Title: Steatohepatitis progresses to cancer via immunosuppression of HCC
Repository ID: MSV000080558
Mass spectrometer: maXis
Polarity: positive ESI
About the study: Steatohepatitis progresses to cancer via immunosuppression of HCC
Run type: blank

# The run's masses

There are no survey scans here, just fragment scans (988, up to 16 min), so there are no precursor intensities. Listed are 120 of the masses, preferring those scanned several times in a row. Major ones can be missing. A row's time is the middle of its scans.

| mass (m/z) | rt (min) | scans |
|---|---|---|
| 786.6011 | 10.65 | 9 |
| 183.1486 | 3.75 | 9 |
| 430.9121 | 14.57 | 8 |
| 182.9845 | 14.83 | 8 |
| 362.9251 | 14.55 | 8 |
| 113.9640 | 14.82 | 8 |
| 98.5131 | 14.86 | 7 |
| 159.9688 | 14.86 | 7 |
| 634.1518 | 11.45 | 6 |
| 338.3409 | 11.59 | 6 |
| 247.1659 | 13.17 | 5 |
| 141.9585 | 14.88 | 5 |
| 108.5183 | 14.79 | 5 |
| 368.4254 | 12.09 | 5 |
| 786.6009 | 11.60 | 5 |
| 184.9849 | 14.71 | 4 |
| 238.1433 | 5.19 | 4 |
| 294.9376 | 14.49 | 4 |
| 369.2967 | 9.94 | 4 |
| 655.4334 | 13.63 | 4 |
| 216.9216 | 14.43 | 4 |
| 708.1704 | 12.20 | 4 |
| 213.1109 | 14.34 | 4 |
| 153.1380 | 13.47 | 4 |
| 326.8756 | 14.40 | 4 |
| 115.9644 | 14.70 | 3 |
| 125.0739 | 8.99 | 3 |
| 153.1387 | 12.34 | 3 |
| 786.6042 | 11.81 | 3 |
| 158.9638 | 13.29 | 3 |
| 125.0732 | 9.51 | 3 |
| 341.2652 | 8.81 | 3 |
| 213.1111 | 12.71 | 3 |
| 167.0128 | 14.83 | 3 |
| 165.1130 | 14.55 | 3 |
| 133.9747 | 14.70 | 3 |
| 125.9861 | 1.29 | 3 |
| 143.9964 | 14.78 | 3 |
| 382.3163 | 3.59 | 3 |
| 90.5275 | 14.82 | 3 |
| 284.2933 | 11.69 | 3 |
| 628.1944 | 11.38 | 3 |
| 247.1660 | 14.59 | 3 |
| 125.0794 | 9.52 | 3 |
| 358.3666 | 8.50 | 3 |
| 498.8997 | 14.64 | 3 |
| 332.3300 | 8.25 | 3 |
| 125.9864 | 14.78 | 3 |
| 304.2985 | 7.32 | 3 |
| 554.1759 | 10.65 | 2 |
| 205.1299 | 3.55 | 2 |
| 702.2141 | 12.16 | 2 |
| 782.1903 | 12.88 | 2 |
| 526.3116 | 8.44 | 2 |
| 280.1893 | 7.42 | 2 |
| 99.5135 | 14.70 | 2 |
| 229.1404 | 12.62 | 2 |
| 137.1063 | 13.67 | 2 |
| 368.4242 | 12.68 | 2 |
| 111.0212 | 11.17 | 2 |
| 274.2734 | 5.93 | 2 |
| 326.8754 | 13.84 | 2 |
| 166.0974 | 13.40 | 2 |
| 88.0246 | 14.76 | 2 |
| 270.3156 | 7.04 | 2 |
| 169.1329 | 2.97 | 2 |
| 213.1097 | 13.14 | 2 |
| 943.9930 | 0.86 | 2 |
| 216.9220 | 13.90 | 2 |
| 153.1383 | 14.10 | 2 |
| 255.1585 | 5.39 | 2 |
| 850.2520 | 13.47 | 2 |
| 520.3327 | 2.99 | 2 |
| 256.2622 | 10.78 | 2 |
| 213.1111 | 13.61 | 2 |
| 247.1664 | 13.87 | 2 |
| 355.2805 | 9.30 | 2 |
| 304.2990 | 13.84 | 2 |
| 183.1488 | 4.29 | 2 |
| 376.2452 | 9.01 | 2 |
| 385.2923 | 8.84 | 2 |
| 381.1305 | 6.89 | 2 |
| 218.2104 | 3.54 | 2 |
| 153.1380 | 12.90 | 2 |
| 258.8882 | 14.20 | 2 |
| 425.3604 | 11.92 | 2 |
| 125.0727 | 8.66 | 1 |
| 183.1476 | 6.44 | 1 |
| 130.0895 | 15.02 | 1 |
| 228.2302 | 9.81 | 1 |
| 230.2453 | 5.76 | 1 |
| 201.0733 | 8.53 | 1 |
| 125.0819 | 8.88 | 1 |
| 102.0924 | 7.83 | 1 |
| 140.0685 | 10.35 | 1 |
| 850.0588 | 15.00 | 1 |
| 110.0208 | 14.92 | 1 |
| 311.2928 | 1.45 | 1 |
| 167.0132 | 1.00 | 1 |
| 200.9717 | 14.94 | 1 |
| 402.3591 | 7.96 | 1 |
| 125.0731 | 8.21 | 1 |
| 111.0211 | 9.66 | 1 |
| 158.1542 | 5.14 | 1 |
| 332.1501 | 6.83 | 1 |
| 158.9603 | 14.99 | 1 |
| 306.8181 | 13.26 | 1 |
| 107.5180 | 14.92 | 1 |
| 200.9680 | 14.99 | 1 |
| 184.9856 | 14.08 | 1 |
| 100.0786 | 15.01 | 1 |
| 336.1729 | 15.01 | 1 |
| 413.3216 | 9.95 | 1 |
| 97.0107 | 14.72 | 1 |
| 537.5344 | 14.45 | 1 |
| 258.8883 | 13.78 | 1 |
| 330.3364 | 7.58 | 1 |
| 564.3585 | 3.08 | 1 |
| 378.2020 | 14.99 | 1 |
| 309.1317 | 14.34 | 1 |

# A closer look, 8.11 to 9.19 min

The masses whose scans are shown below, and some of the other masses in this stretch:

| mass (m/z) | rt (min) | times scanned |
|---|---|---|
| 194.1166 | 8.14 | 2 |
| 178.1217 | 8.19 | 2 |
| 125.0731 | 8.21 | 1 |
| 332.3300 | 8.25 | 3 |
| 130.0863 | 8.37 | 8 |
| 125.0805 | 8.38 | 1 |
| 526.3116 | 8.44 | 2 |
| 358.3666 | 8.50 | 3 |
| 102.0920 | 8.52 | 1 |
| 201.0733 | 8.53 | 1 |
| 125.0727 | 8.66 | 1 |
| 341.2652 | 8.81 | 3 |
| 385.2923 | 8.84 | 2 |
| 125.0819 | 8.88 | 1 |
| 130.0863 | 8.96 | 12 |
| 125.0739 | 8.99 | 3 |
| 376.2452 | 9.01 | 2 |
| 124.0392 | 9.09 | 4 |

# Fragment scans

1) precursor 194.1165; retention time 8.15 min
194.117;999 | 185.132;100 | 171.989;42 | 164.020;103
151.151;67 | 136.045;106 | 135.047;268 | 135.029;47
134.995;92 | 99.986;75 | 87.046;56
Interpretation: Best ion formula, uncertain: C11H16NO2+. A better scan would help confirm this.

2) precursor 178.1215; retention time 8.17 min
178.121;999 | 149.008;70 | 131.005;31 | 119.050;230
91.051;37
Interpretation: Best ion formula, uncertain: C11H16NO+.
Fragment ions:
178.121 precursor
119.050 C8H7O+

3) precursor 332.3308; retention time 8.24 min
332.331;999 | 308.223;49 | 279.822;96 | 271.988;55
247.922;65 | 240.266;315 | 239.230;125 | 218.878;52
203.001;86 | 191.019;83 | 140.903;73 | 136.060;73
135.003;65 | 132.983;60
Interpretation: [M]+ of C23H42N: Benzyl-dimethyl-tetradecylammonium, CCCCCCCCCCCCCC[N+](C)(C)Cc1ccccc1, or an isomer much like it.

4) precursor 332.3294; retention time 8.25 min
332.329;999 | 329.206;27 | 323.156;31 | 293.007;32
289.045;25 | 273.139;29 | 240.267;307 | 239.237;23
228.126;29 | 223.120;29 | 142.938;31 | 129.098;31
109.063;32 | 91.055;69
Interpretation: [M]+ of C23H42N: Benzyl-dimethyl-tetradecylammonium, CCCCCCCCCCCCCC[N+](C)(C)Cc1ccccc1, or an isomer much like it. Likely class: Benzene and substituted derivatives.
Fragment ions:
332.329 precursor
240.267 C16H34N+
91.055 C7H7+
Possible structures (probability):
Benzyl-dimethyl-tetradecylammonium, CCCCCCCCCCCCCC[N+](C)(C)Cc1ccccc1 as [M]+ 0.44
N-benzylhexadecan-1-amine, CCCCCCCCCCCCCCCCNCc1ccccc1 as [M+H]+ 0.05
Piptamine(antibiotic), CCCCCCCCCCCCCCCN(C)Cc1ccccc1 as [M+H]+ 0.05
none of these 0.46

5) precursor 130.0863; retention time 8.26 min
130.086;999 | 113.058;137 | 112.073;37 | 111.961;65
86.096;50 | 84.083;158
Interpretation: C6H12NO2+; most likely C6H11NO2 as [M+H]+. No structure assigned.

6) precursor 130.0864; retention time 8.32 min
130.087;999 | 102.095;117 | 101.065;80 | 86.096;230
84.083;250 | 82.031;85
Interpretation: C6H12NO2+; most likely C6H11NO2 as [M+H]+. No structure assigned.

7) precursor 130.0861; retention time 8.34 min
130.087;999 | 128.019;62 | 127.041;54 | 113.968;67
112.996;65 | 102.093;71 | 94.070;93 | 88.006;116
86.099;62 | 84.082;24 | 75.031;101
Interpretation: Best ion formula, uncertain: C6H12NO2+.

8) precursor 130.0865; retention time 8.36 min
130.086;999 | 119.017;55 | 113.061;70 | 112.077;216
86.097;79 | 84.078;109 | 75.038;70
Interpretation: C6H12NO2+; most likely C6H11NO2 as [M+H]+. No structure assigned.
Fragment ions:
130.086 precursor
113.061 C6H9O2+
112.077 C6H10NO+
86.097 C5H12N+
Possible structures for C6H11NO2 [M+H]+ (probability):
Nipecotic acid, O=C(O)C1CCCNC1 0.39
5-amino-3-methyloxan-2-one, CC1CC(N)COC1=O 0.03
none of these 0.58

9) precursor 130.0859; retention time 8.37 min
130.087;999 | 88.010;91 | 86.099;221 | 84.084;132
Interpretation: Ion formula C6H12NO2+; adduct and structure open.

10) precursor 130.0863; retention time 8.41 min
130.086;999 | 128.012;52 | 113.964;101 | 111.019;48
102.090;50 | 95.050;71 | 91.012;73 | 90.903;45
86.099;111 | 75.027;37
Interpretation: Best ion formula, uncertain: C6H12NO2+.

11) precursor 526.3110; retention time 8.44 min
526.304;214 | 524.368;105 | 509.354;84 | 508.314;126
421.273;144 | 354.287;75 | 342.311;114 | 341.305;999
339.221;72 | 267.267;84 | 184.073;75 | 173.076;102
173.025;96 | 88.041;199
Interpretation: Best ion formula, uncertain: C24H49NO9P+.
Fragment ions:
421.273 C21H42O6P+
341.305 C21H41O3+
267.267 C18H35O+
184.073 C5H15NO4P+

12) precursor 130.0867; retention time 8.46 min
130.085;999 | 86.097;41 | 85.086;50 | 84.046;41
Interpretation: C6H12NO2+; most likely C6H11NO2 as [M+H]+. No structure assigned.
Fragment ions:
130.085 precursor
86.097 C5H12N+
84.046 C4H6NO+
Possible structures for C6H11NO2 [M+H]+ (probability):
cyclopropyl(ethyl)carbamic acid, CCN(C(=O)O)C1CC1 0.26
4-ethoxy-1-methylazetidin-2-one, CCOC1CC(=O)N1C 0.04
CC(O)CCCN=C=O (in silico) 0.04
4-propan-2-yl-1,3-oxazolidin-2-one, CC(C)C1COC(=O)N1 0.03
5-propan-2-yl-1,3-oxazolidin-2-one, CC(C)C1CNC(=O)O1 0.03
none of these 0.60

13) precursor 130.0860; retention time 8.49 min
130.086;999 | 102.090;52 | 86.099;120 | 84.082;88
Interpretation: C6H12NO2+; most likely C6H11NO2 as [M+H]+. No structure assigned.
Fragment ions:
130.086 precursor
102.090 C5H12NO+
84.082 C5H10N+

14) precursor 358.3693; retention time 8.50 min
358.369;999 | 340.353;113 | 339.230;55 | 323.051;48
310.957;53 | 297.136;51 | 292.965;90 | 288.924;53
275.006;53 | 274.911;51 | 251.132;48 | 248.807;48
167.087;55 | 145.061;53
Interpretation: No confident formula. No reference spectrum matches.

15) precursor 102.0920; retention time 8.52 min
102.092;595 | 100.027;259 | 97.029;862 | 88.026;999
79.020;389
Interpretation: Best ion formula, uncertain: C5H12NO+. May be an in-source fragment.

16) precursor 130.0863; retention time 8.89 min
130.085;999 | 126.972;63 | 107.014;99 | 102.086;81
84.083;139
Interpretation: Ion formula C6H12NO2+; adduct and structure open.

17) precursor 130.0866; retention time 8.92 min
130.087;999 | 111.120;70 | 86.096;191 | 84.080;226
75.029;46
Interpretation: C6H12NO2+; most likely C6H11NO2 as [M+H]+. No structure assigned.
Fragment ions:
130.087 precursor
86.096 C5H12N+
84.080 C5H10N+

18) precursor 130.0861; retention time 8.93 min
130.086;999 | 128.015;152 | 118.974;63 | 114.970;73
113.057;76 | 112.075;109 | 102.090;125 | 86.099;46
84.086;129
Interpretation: Ion formula C6H12NO2+; adduct and structure open.

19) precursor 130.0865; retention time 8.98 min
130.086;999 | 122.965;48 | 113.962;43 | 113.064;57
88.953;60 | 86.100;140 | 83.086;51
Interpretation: Best ion formula, uncertain: C6H12NO2+.

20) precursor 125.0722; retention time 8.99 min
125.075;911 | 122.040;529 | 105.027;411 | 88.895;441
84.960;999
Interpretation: Best ion formula, uncertain: C6H9N2O+. A better scan would help confirm this.

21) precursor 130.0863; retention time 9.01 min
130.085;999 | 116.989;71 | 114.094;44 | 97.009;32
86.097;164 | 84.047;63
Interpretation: C6H12NO2+; most likely C6H11NO2 as [M+H]+. No structure assigned.

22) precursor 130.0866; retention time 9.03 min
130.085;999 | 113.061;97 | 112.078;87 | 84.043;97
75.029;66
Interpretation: C6H12NO2+; most likely C6H11NO2 as [M+H]+. No structure assigned.
Fragment ions:
130.085 precursor
113.061 C6H9O2+
84.043 C4H6NO+
Possible structures for C6H11NO2 [M+H]+ (probability):
4-(1-aminoethyl)oxolan-2-one, CC(N)C1COC(=O)C1 0.09
4-amino-4-ethoxybut-3-en-2-one, CCOC(N)=CC(C)=O 0.08
3,4,5,6a-tetrahydro-2H-furo[2,3-b]furan-3a-amine, NC12CCOC1OCC2 0.04
4-(aminomethyl)-3-methyloxolan-2-one, CC1C(=O)OCC1CN 0.04
none of these 0.75

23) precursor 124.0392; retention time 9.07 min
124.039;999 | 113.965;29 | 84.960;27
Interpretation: Ion formula C6H6NO2+; adduct and structure open. A better scan would help confirm this.

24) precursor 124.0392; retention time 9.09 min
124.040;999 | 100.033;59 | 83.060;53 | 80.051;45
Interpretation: Ion formula C6H6NO2+; adduct and structure open. A better scan would help confirm this.

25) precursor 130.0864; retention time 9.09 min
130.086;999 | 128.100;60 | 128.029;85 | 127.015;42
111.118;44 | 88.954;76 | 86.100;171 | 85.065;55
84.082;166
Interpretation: Ion formula C6H12NO2+; adduct and structure open.

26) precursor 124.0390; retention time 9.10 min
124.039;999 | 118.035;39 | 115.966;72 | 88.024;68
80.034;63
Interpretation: Best ion formula, uncertain: C6H6NO2+. A better scan would help confirm this.

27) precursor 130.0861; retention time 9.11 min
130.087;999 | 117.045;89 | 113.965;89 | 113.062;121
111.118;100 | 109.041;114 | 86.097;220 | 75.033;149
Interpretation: Ion formula C6H12NO2+; adduct and structure open.

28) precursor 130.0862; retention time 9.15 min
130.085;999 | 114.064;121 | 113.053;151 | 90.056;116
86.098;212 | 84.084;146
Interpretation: C6H12NO2+; most likely C6H11NO2 as [M+H]+. No structure assigned.

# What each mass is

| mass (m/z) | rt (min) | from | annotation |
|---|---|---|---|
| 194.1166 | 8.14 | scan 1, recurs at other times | tentatively C11H16NO2+ (perhaps background, or a peak's tail) |
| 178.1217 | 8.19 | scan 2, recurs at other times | tentatively C11H16NO+ (perhaps background, or a peak's tail) |
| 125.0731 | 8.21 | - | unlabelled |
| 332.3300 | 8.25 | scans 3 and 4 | likely Benzyl-dimethyl-tetradecylammonium or an isomer, C23H42N [M]+, usually a lab contaminant |
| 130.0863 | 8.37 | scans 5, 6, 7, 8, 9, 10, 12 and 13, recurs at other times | probably C6H11NO2 [M+H]+ (perhaps background, or a peak's tail) |
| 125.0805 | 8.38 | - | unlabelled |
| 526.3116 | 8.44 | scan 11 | tentatively C24H49NO9P+ |
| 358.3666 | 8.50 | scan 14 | unlabelled |
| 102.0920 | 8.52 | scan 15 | tentatively C5H12NO+ |
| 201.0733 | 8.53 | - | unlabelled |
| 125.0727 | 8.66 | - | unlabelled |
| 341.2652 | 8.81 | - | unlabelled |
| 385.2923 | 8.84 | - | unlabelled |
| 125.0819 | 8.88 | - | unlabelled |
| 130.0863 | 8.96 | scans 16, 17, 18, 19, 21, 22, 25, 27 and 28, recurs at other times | probably C6H11NO2 [M+H]+ (perhaps background, or a peak's tail) |
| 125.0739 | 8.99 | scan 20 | tentatively C6H9N2O+ |
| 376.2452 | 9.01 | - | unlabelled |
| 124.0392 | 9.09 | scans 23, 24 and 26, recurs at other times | probably C6H6NO2+ (perhaps background, or a peak's tail) |